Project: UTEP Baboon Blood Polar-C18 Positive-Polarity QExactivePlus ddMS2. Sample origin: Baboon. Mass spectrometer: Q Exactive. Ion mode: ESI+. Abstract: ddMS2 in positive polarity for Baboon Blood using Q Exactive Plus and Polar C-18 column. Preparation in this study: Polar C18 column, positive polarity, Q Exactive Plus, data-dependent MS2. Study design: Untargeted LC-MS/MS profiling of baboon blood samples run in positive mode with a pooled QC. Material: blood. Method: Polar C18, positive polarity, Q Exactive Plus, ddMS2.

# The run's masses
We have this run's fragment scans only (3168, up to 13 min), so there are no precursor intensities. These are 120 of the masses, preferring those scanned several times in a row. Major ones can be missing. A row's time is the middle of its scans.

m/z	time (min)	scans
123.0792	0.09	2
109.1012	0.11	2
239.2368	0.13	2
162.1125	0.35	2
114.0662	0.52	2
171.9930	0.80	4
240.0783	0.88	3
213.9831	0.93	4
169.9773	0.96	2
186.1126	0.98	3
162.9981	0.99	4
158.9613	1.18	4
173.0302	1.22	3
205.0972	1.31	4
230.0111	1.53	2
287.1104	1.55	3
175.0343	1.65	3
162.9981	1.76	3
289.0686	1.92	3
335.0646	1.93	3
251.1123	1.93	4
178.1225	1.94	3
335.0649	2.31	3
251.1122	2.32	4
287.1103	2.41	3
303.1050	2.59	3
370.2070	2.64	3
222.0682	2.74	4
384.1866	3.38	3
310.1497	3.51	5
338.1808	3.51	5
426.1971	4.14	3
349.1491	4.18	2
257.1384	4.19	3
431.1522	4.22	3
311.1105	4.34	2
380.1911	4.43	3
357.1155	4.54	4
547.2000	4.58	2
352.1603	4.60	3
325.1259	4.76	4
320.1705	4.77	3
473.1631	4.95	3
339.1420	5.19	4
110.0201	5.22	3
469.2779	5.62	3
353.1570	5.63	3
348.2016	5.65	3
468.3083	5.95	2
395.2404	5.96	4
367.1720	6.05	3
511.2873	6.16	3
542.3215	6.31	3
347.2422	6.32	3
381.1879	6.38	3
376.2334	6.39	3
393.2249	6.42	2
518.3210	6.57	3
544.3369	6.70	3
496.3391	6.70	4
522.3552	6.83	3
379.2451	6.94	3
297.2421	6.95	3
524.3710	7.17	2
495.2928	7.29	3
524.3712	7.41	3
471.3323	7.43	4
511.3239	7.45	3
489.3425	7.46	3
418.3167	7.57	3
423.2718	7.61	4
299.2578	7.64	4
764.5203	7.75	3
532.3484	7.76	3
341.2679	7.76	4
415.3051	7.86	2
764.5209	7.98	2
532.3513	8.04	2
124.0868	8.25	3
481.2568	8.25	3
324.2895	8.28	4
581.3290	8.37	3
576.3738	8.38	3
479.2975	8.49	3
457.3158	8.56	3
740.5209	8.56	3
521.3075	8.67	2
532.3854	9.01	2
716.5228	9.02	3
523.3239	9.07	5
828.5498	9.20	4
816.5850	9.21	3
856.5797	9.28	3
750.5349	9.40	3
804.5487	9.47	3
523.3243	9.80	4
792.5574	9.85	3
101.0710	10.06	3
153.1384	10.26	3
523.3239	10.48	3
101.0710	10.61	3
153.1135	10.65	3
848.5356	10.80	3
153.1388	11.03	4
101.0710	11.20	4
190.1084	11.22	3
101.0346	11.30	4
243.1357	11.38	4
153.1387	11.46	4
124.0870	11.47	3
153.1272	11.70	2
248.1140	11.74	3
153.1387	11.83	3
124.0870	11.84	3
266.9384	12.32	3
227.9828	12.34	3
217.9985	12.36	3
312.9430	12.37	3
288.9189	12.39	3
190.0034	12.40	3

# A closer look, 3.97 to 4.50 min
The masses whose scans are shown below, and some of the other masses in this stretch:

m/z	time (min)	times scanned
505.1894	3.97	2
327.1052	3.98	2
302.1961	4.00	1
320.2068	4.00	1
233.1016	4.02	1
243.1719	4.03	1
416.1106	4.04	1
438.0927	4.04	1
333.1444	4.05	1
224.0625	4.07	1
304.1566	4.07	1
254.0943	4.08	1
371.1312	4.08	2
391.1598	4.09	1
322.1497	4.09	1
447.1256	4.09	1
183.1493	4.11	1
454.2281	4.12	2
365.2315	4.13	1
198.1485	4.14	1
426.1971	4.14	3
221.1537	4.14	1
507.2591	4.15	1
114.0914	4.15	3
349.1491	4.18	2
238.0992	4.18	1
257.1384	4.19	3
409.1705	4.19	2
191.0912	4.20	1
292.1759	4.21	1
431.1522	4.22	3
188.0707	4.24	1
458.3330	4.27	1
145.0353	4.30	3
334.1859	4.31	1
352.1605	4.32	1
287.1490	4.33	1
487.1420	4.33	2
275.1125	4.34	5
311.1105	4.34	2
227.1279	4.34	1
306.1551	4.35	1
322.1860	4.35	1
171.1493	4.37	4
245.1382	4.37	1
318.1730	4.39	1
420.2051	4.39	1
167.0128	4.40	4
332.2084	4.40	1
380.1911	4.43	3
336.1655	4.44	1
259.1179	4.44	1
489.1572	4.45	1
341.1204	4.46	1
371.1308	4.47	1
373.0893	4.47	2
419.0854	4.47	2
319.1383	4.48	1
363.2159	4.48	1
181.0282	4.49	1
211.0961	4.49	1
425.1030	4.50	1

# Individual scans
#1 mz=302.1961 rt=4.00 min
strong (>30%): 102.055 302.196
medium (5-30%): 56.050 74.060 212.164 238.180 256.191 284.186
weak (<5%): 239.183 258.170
The ion is C15H28NO5+.
Fragment ions: 302.196 = C15H28NO5+ precursor; 284.186 = C15H26NO4+ (H2O lost); 258.170 = C13H24NO4+ (C2H4O lost); 256.191 = C14H26NO3+ (CH2O2 lost); 238.180 = C14H24NO2+ (CH2O2 + H2O lost); 212.164 = C12H22NO2+ (C3H6O3 lost); 102.055 = C4H8NO2+; 74.060 = C3H8NO+; 56.050 = C3H6N+

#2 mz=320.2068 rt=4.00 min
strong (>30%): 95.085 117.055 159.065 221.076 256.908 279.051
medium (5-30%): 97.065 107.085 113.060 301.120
The ion is C15H30NO6+. This ion alone may not settle the call.
Fragment ions: 159.065 = C7H11O4+; 117.055 = C5H9O3+; 113.060 = C6H9O2+; 107.085 = C8H11+; 97.065 = C6H9O+; 95.085 = C7H11+

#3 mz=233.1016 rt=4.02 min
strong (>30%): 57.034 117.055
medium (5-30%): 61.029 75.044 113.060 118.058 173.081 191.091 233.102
The ion is C10H17O6+. May be an in-source fragment.
Fragment ions: 233.102 = C10H17O6+ precursor; 191.091 = C8H15O5+ (C2H2O lost); 173.081 = C8H13O4+ (C2H4O2 lost); 117.055 = C5H9O3+; 113.060 = C6H9O2+; 75.044 = C3H7O2+; 61.029 = C2H5O2+; 57.034 = C3H5O+

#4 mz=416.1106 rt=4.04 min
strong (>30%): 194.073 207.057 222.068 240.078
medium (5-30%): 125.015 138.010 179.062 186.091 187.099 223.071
Ion C18H23ClNO8+, likely [M+H]+ of C18H22ClNO8; structure open. Likely class: Organooxygen compounds.
Fragment ions: 240.078 = C12H15ClNO2+; 222.068 = C12H13ClNO+; 207.057 = C12H12ClO+; 194.073 = C11H13ClN+; 187.099 = C12H13NO+•; 186.091 = C12H12NO+; 179.062 = C11H12Cl+; 138.010 = C7H5ClN+; 125.015 = C7H6Cl+
Ranked candidates for C18H22ClNO8 [M+H]+: 22% O=C(O)C1OC(ONC2(c3ccccc3Cl)CCCCC2=O)C(O)C(O)C1O (in silico); 78% something else

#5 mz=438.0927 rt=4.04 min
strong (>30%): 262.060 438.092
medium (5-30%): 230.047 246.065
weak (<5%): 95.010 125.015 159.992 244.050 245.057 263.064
Appears at about the same time as scan 4, and the two masses fit one molecule, C18H22ClNO8, as [M+H]+ there and [M+Na]+ here. That would make the ion C18H22ClNNaO8+.
Fragment ions: 438.092 = C18H22ClNNaO8+ precursor; 262.060 = C12H14ClNNaO2+; 246.065 = C12H14ClNNaO+; 244.050 = C12H12ClNNaO+; 230.047 = C12H12ClNaO+•; 159.992 = C7H4ClNNa+; 125.015 = C7H6Cl+; 95.010 = C3H4NaO2+

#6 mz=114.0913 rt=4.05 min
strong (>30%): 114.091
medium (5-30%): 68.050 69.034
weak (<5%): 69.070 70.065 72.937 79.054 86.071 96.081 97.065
The ion is C6H12NO+.
Fragment ions: 114.091 = C6H12NO+ precursor; 97.065 = C6H9O+ (NH3 lost); 96.081 = C6H10N+ (H2O lost); 79.054 = C6H7+ (H2O + NH3 lost); 70.065 = C4H8N+ (C2H4O lost); 69.070 = C5H9+ (CH3NO lost); 69.034 = C4H5O+ (C2H7N lost); 68.050 = C4H6N+ (C2H6O lost)

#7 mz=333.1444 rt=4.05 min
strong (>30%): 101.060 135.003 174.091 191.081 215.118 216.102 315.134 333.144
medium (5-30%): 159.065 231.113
Ion C17H21N2O5+, likely [M+H]+ of C17H20N2O5; structure open.
Fragment ions: 333.144 = C17H21N2O5+ precursor; 315.134 = C17H19N2O4+ (H2O lost); 231.113 = C13H15N2O2+; 216.102 = C13H14NO2+; 215.118 = C13H15N2O+; 191.081 = C10H11N2O2+; 174.091 = C11H12NO+; 159.065 = C7H11O4+; 135.003 = C2H3N2O5+; 101.060 = C5H9O2+

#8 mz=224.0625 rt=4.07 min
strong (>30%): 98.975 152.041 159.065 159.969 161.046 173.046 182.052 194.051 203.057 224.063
Losses from the precursor: CH2O to 194.051, C2H2O to 182.052. Fragments with one fitting formula: 159.065 C7H11O4+. No confident formula. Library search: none.

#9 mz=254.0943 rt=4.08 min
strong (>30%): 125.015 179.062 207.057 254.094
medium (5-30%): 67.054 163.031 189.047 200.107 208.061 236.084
Tentatively 2-(2-chlorophenyl)-2-[hydroxy(methyl)amino]cyclohexan-1-one, CN(O)C1(c2ccccc2Cl)CCCCC1=O (C13H16ClNO2, [M+H]+). Likely class: Benzene and substituted derivatives.
Fragment ions: 254.094 = C13H17ClNO2+ precursor; 236.084 = C13H15ClNO+ (H2O lost); 207.057 = C12H12ClO+ (CH5NO lost); 200.107 = C13H14NO+; 189.047 = C12H10Cl+; 179.062 = C11H12Cl+ (C2H5NO2 lost); 163.031 = C10H8Cl+ (C3H9NO2 lost); 125.015 = C7H6Cl+; 67.054 = C5H7+
Ranked candidates for C13H16ClNO2 [M+H]+: 55% 2-(2-chlorophenyl)-2-[hydroxy(methyl)amino]cyclohexan-1-one, CN(O)C1(c2ccccc2Cl)CCCCC1=O; 14% Cyclohexanone, 2-(2-chlorophenyl)-6-hydroxy-2-(methylamino), CNC1(c2ccccc2Cl)CCCC(O)C1=O; 31% something else

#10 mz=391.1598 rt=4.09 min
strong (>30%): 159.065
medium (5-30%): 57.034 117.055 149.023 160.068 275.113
Tentative composition C17H27O10+. This ion alone may not settle the call.
Fragment ions: 275.113 = C12H19O7+; 159.065 = C7H11O4+; 149.023 = C8H5O3+; 117.055 = C5H9O3+; 57.034 = C3H5O+

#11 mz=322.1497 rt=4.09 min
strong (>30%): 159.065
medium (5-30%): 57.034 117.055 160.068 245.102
The ion is C13H24NO8+. Likely class: Carboxylic acids and derivatives. This ion alone may not settle the call.
Fragment ions: 245.102 = C11H17O6+ (C2H7NO2 lost); 159.065 = C7H11O4+; 117.055 = C5H9O3+; 57.034 = C3H5O+

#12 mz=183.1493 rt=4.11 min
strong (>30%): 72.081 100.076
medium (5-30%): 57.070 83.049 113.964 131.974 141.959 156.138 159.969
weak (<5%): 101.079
The ion is C10H19N2O+.
Fragment ions: 156.138 = C9H18NO+ (HCN lost); 100.076 = C5H10NO+ (C5H9N lost); 83.049 = C5H7O+; 72.081 = C4H10N+; 57.070 = C4H9+

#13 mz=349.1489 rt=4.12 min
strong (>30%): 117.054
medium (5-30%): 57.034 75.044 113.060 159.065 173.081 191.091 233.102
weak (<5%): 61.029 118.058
Tentative composition C15H25O9+.
Fragment ions: 233.102 = C10H17O6+; 191.091 = C8H15O5+; 173.081 = C8H13O4+; 159.065 = C7H11O4+; 117.054 = C5H9O3+; 113.060 = C6H9O2+; 75.044 = C3H7O2+; 61.029 = C2H5O2+; 57.034 = C3H5O+

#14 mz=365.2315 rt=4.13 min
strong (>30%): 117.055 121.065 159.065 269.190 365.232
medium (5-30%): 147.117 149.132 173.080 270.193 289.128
Tentative composition C21H33O5+.
Fragment ions: 365.232 = C21H33O5+ precursor; 269.190 = C19H25O+; 173.080 = C8H13O4+; 159.065 = C7H11O4+; 149.132 = C11H17+; 147.117 = C11H15+; 121.065 = C8H9O+; 117.055 = C5H9O3+
Ranked candidates for C21H32O5 [M+H]+: 46% 20alpha-Dihydrocortisol, CC12CCC(=O)C=C1CCC1C2C(O)CC2(C)C1CCC2(O)C(O)CO; 5% CC12C(=CC(=O)CC1O)CCC1C2CCC2(C)C1CCC2(O)C(O)CO; 49% something else

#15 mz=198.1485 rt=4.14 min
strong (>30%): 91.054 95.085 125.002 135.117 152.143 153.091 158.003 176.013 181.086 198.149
Tentative composition C11H20NO2+.
Fragment ions: 198.149 = C11H20NO2+ precursor; 153.091 = C9H13O2+ (C2H7N lost); 152.143 = C10H18N+ (CH2O2 lost); 135.117 = C10H15+ (CH5NO2 lost); 95.085 = C7H11+; 91.054 = C7H7+

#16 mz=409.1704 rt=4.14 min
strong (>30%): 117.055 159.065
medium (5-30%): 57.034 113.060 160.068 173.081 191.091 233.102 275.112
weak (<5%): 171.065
The ion is C17H29O11+. Likely class: Glycerolipids.
Fragment ions: 275.112 = C12H19O7+; 233.102 = C10H17O6+; 191.091 = C8H15O5+; 173.081 = C8H13O4+; 171.065 = C8H11O4+; 159.065 = C7H11O4+; 117.055 = C5H9O3+; 113.060 = C6H9O2+; 57.034 = C3H5O+

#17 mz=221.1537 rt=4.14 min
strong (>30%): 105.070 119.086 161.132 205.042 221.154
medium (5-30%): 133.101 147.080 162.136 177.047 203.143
The ion is C14H21O2+.
Fragment ions: 221.154 = C14H21O2+ precursor; 203.143 = C14H19O+ (H2O lost); 161.132 = C12H17+ (C2H4O2 lost); 147.080 = C10H11O+ (C4H10O lost); 133.101 = C10H13+ (C4H8O2 lost); 119.086 = C9H11+; 105.070 = C8H9+

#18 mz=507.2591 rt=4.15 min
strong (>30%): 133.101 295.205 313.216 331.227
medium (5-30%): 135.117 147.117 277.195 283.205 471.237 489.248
The ion is C27H39O9+. Likely class: Steroids and steroid derivatives.
Fragment ions: 489.248 = C27H37O8+ (H2O lost); 471.237 = C27H35O7+ (2 H2O lost); 331.227 = C21H31O3+; 313.216 = C21H29O2+; 295.205 = C21H27O+; 283.205 = C20H27O+; 277.195 = C21H25+; 147.117 = C11H15+; 135.117 = C10H15+; 133.101 = C10H13+

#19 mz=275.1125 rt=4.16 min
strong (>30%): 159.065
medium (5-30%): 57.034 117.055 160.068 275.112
The ion is C12H19O7+. This ion alone may not settle the call.
Fragment ions: 275.112 = C12H19O7+ precursor; 159.065 = C7H11O4+; 117.055 = C5H9O3+; 57.034 = C3H5O+

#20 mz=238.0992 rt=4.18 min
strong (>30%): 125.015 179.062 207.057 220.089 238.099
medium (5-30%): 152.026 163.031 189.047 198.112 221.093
[M+H]+ of C13H16ClNO, probably Ketamine, CNC1(c2ccccc2Cl)CCCCC1=O. Likely class: Benzene and substituted derivatives.
Fragment ions: 238.099 = C13H17ClNO+ precursor; 220.089 = C13H15ClN+ (H2O lost); 207.057 = C12H12ClO+ (CH5N lost); 189.047 = C12H10Cl+; 179.062 = C11H12Cl+ (C2H5NO lost); 163.031 = C10H8Cl+ (C3H9NO lost); 152.026 = C8H7ClN+ (C5H10O lost); 125.015 = C7H6Cl+ chlorobenzyl
Ranked candidates for C13H16ClNO [M+H]+: 82% Ketamine, CNC1(c2ccccc2Cl)CCCCC1=O; 5% 1-(2-Chloro-N-methylbenzimidoyl)cyclopentanol, CN=C(c1ccccc1Cl)C1(O)CCCC1; 4% 1-(2-chlorophenyl)-2-methyliminocyclohexan-1-ol, CN=C1CCCCC1(O)c1ccccc1Cl; 9% something else

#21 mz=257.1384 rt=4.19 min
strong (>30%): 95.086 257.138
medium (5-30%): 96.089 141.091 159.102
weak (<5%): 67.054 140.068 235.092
Tentative composition C13H21O5+.
Fragment ions: 257.138 = C13H21O5+ precursor; 159.102 = C8H15O3+ (C5H6O2 lost); 141.091 = C8H13O2+; 95.086 = C7H11+; 67.054 = C5H7+

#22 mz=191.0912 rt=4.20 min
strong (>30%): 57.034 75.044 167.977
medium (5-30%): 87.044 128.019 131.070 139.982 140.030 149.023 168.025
Ion C8H15O5+, likely [M+H]+ of C8H14O5; structure open.
Fragment ions: 131.070 = C6H11O3+ (C2H4O2 lost); 87.044 = C4H7O2+; 75.044 = C3H7O2+; 57.034 = C3H5O+

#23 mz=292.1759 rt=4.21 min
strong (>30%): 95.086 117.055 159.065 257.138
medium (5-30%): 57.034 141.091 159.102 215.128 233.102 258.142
Losses from the precursor: H2O + NH3 to 257.138. Candidate ion formulas, none certain: C13H26NO6+, score 0.52. Under C13H26NO6+: fragments: 257.138 C13H21O5+, 233.102 C10H17O6+, 215.128 C11H19O4+, 159.102 C8H15O3+, 159.065 C7H11O4+, 141.091 C8H13O2+, 117.055 C5H9O3+, 95.086 C7H11+, 57.034 C3H5O+. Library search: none.

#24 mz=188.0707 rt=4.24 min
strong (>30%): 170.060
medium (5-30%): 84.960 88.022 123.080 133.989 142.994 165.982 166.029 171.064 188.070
The ion is C11H10NO2+. Much of the strong signal is not assigned to this ion.

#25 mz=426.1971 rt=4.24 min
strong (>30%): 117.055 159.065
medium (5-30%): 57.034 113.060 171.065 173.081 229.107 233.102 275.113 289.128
Ion C17H32NO11+, likely [M+NH4]+ of C17H28O11; structure open.
Fragment ions: 289.128 = C13H21O7+; 275.113 = C12H19O7+; 233.102 = C10H17O6+; 229.107 = C11H17O5+; 173.081 = C8H13O4+; 171.065 = C8H11O4+; 159.065 = C7H11O4+; 117.055 = C5H9O3+; 113.060 = C6H9O2+; 57.034 = C3H5O+

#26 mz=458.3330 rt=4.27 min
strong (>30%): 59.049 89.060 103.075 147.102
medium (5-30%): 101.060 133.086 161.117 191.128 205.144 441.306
Ion C21H48NO9+, likely [M+NH4]+ of C21H44O9; structure open. Likely class: Organooxygen compounds.
Fragment ions: 441.306 = C21H45O9+ (NH3 lost); 205.144 = C10H21O4+; 191.128 = C9H19O4+; 161.117 = C8H17O3+; 147.102 = C7H15O3+; 133.086 = C6H13O3+; 103.075 = C5H11O2+; 101.060 = C5H9O2+; 89.060 = C4H9O2+; 59.049 = C3H7O+
Ranked candidates for C21H44O9 [M+NH4]+: 17% CCCCOCCOCCOCCOCCOCCOCCOCCOCCOC; 83% something else

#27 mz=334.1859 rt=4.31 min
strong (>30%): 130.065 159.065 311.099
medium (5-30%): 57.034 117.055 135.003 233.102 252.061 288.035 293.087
Fragments with one fitting formula: 159.065 C7H11O4+, 130.065 C9H8N+, 117.055 C5H9O3+, 57.034 C3H5O+. Possible markers: 130.065 (indole methylene). No confident formula. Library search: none.

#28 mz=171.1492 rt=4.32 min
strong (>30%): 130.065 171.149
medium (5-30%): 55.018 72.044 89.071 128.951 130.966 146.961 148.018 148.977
Ion C9H19N2O+, likely [M+H]+ of C9H18N2O; structure open.

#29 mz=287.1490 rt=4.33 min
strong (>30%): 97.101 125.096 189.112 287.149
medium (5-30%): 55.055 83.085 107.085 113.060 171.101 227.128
Ion C14H23O6+, likely [M+H]+ of C14H22O6; structure open.
Fragment ions: 287.149 = C14H23O6+ precursor; 227.128 = C12H19O4+ (C2H4O2 lost); 189.112 = C9H17O4+ (C5H6O2 lost); 171.101 = C9H15O3+; 125.096 = C8H13O+; 113.060 = C6H9O2+; 107.085 = C8H11+; 97.101 = C7H13+; 83.085 = C6H11+; 55.055 = C4H7+

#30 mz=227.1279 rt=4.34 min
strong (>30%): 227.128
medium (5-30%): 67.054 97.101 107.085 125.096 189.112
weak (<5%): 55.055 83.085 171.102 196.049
The ion is C12H19O4+.
Fragment ions: 227.128 = C12H19O4+ precursor; 189.112 = C9H17O4+ (C3H2 lost); 171.102 = C9H15O3+ (C3H4O lost); 125.096 = C8H13O+; 107.085 = C8H11+; 97.101 = C7H13+; 83.085 = C6H11+; 67.054 = C5H7+; 55.055 = C4H7+

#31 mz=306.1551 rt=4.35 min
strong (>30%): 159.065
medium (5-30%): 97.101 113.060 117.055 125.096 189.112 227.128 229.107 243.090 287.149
Ion C13H24NO7+, likely [M+NH4]+ of C13H20O7; structure open.
Fragment ions: 229.107 = C11H17O5+ (C2H7NO2 lost); 227.128 = C12H19O4+ (CH5NO3 lost); 189.112 = C9H17O4+; 159.065 = C7H11O4+; 125.096 = C8H13O+; 117.055 = C5H9O3+; 113.060 = C6H9O2+; 97.101 = C7H13+

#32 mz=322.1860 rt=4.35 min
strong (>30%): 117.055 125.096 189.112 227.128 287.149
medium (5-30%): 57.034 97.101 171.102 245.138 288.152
Tentative composition C14H28NO7+.
Fragment ions: 287.149 = C14H23O6+ (H2O + NH3 lost); 245.138 = C12H21O5+ (C2H7NO2 lost); 227.128 = C12H19O4+; 189.112 = C9H17O4+; 171.102 = C9H15O3+; 125.096 = C8H13O+; 117.055 = C5H9O3+; 97.101 = C7H13+; 57.034 = C3H5O+

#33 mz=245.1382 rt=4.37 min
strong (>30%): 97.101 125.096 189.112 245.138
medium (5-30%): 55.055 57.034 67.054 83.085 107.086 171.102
Level 3: related to the [M+H]+ ion of Diethyl 2-methyl-3-oxosuccinate, CCOC(=O)C(=O)C(C)C(=O)OCC, with +C3H6 (+42.0470 Da). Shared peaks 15, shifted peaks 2. So [M+H]+ of C12H20O5. Treat the relationship as a lead only.
Fragment ions: 245.138 = C12H21O5+ precursor; 189.112 = C9H17O4+ (C3H4O lost); 171.102 = C9H15O3+ (C3H6O2 lost); 125.096 = C8H13O+; 107.086 = C8H11+; 97.101 = C7H13+; 83.085 = C6H11+; 67.054 = C5H7+; 57.034 = C3H5O+; 55.055 = C4H7+

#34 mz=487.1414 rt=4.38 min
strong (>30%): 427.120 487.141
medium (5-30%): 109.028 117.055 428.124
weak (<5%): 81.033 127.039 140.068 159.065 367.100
Ion C19H28NaO13+, likely [M+Na]+ of C19H28O13; structure open.
Fragment ions: 487.141 = C19H28NaO13+ precursor; 427.120 = C17H24NaO11+ (C2H4O2 lost); 367.100 = C15H20NaO9+; 159.065 = C7H11O4+; 127.039 = C6H7O3+; 117.055 = C5H9O3+; 109.028 = C6H5O2+; 81.033 = C5H5O+

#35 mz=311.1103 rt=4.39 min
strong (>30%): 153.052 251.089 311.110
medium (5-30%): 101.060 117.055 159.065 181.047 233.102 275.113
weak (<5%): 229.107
Comes out with scan 31, and the two masses fit one molecule, C13H20O7, as [M+NH4]+ there and [M+Na]+ here. That would make the ion C13H20NaO7+.
Fragment ions: 311.110 = C13H20NaO7+ precursor; 275.113 = C12H19O7+ (CHNa lost); 251.089 = C11H16NaO5+ (C2H4O2 lost); 233.102 = C10H17O6+ (C3H3NaO lost); 229.107 = C11H17O5+ (C2H3NaO2 lost); 181.047 = C7H10NaO4+; 159.065 = C7H11O4+; 153.052 = C6H10NaO3+; 117.055 = C5H9O3+; 101.060 = C5H9O2+

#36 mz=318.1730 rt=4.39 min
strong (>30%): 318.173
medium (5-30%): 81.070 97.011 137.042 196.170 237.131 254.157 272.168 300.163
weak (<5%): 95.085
Ion C15H28NO4S+, likely [M+H]+ of C15H27NO4S; structure open. Likely class: Carboxylic acids and derivatives.
Fragment ions: 318.173 = C15H28NO4S+ precursor; 300.163 = C15H26NO3S+ (H2O lost); 272.168 = C14H26NO2S+ (CH2O2 lost); 254.157 = C14H24NOS+ (CH2O2 + H2O lost); 237.131 = C14H21OS+; 196.170 = C12H22NO+; 137.042 = C8H9S+; 97.011 = C5H5S+; 95.085 = C7H11+; 81.070 = C6H9+
Ranked candidates for C15H27NO4S [M+H]+: 15% O=C(O)CCCCCCCCCCC1NC(C(=O)O)CS1 (in silico); 5% O=C(O)CCCCCCCCC=CCNC(CS)C(=O)O (in silico); 80% something else

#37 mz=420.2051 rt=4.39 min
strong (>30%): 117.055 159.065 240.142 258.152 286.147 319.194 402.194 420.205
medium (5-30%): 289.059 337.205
Losses from the precursor: H2O to 402.194, C6H10O5 to 258.152, C6H12O6 to 240.142. Fragments with one fitting formula: 159.065 C7H11O4+, 117.055 C5H9O3+. Candidate ion formulas, none certain: C19H34NO7S+, score 0.47. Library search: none.

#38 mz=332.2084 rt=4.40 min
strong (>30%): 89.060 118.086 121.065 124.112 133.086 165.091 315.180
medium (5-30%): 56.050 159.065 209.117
The ion is C16H30NO6+. Likely class: Phenol ethers.
Fragment ions: 315.180 = C16H27O6+ (NH3 lost); 165.091 = C10H13O2+; 159.065 = C7H11O4+; 133.086 = C6H13O3+; 121.065 = C8H9O+; 89.060 = C4H9O2+

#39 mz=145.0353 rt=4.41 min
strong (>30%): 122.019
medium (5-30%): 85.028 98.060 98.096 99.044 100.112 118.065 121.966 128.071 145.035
Fragments with one fitting formula: 99.044 C5H7O2+, 85.028 C4H5O2+. No confident formula. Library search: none.

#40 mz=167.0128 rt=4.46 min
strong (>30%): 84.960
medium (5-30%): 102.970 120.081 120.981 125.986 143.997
Likely inorganic or metal-containing ion.

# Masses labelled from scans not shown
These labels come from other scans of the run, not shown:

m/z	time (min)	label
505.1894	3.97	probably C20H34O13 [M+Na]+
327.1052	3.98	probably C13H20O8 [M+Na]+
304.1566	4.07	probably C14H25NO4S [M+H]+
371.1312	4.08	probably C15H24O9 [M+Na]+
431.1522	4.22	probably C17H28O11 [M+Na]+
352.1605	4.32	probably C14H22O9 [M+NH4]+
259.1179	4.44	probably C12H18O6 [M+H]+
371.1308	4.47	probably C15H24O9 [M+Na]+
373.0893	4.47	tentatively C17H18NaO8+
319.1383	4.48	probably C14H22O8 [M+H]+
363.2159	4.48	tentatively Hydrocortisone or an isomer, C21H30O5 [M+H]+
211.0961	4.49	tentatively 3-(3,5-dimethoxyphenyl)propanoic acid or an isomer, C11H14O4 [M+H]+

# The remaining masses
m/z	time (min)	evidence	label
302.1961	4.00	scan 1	C15H28NO5+
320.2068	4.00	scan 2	probably C15H30NO6+
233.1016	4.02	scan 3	C10H17O6+
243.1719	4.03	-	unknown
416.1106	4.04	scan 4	probably C18H22ClNO8 [M+H]+
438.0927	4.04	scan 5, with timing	probably [M+Na]+ of the molecule that gives 416.1106 (C18H22ClNO8)
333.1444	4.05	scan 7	probably C17H20N2O5 [M+H]+
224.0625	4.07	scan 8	unknown
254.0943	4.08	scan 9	tentatively 2-(2-chlorophenyl)-2-[hydroxy(methyl)amino]cyclohexan-1-one, C13H16ClNO2 [M+H]+
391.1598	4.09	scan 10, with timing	probably [M+H-H2O]+ of the molecule that gives 426.1971 (C17H28O11)
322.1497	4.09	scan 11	probably C13H24NO8+
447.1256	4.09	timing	probably [M+K]+ of the molecule that gives 426.1971 (C17H28O11)
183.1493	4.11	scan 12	C10H19N2O+
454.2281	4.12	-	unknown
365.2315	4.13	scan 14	tentatively C21H33O5+
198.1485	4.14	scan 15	tentatively C11H20NO2+
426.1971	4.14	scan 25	probably C17H28O11 [M+NH4]+
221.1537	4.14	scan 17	C14H21O2+
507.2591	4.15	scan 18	C27H39O9+
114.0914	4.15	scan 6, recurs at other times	C6H12NO+ (perhaps background, or a peak's tail)
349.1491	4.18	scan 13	tentatively C15H25O9+
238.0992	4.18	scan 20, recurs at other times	likely Ketamine, C13H16ClNO [M+H]+ (perhaps background, or a peak's tail)
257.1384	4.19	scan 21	tentatively C13H21O5+
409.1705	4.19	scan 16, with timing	probably [M+H]+ of the molecule that gives 426.1971 (C17H28O11)
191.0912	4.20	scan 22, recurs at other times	probably C8H14O5 [M+H]+ (perhaps background, or a peak's tail)
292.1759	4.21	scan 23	unknown
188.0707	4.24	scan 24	probably C11H10NO2+ (the spectrum may be mixed)
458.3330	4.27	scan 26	probably C21H44O9 [M+NH4]+
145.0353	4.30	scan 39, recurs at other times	unknown (perhaps background, or a peak's tail)
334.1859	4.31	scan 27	unknown
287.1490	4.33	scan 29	probably C14H22O6 [M+H]+
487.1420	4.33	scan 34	probably C19H28O13 [M+Na]+
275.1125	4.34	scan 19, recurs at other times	probably C12H19O7+ (perhaps background, or a peak's tail)
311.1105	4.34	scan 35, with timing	probably [M+Na]+ of the molecule that gives 306.1551 (C13H20O7)
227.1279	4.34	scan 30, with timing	probably [M+H-H2O]+ of the molecule that gives 245.1382 (C12H20O5)
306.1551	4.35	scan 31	probably C13H20O7 [M+NH4]+
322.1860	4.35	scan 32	tentatively C14H28NO7+
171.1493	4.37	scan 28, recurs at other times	probably C9H18N2O [M+H]+ (perhaps background, or a peak's tail)
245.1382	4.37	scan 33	probably C12H20O5 [M+H]+
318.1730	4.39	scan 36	probably C15H27NO4S [M+H]+
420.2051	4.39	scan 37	unknown
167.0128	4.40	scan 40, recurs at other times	probably an inorganic or metal-containing ion (perhaps background, or a peak's tail)
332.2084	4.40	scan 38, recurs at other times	C16H30NO6+ (perhaps background, or a peak's tail)
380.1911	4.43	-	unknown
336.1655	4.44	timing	probably [M+NH4]+ of the molecule that gives 319.1383 (C14H22O8)
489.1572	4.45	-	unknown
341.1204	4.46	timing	probably [M+Na]+ of the molecule that gives 319.1383 (C14H22O8)
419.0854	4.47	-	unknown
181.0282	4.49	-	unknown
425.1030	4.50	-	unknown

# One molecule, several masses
- At 4.04 min, 2 masses probably come from one molecule, C18H22ClNO8: 416.1106 [M+H]+ and 438.0927 [M+Na]+.
- At 4.14 min, 4 masses probably come from one molecule, C17H28O11: 426.1971 [M+NH4]+, 409.1705 [M+H]+, 447.1256 [M+K]+ and 391.1598 [M+H-H2O]+.
- At 4.35 min, 2 masses probably come from one molecule, C13H20O7: 306.1551 [M+NH4]+ and 311.1105 [M+Na]+.
- At 4.37 min, 2 masses probably come from one molecule, C12H20O5: 245.1382 [M+H]+ and 227.1279 [M+H-H2O]+.
- At 4.48 min, 3 masses probably come from one molecule, C14H22O8: 319.1383 [M+H]+, 341.1204 [M+Na]+ and 336.1655 [M+NH4]+.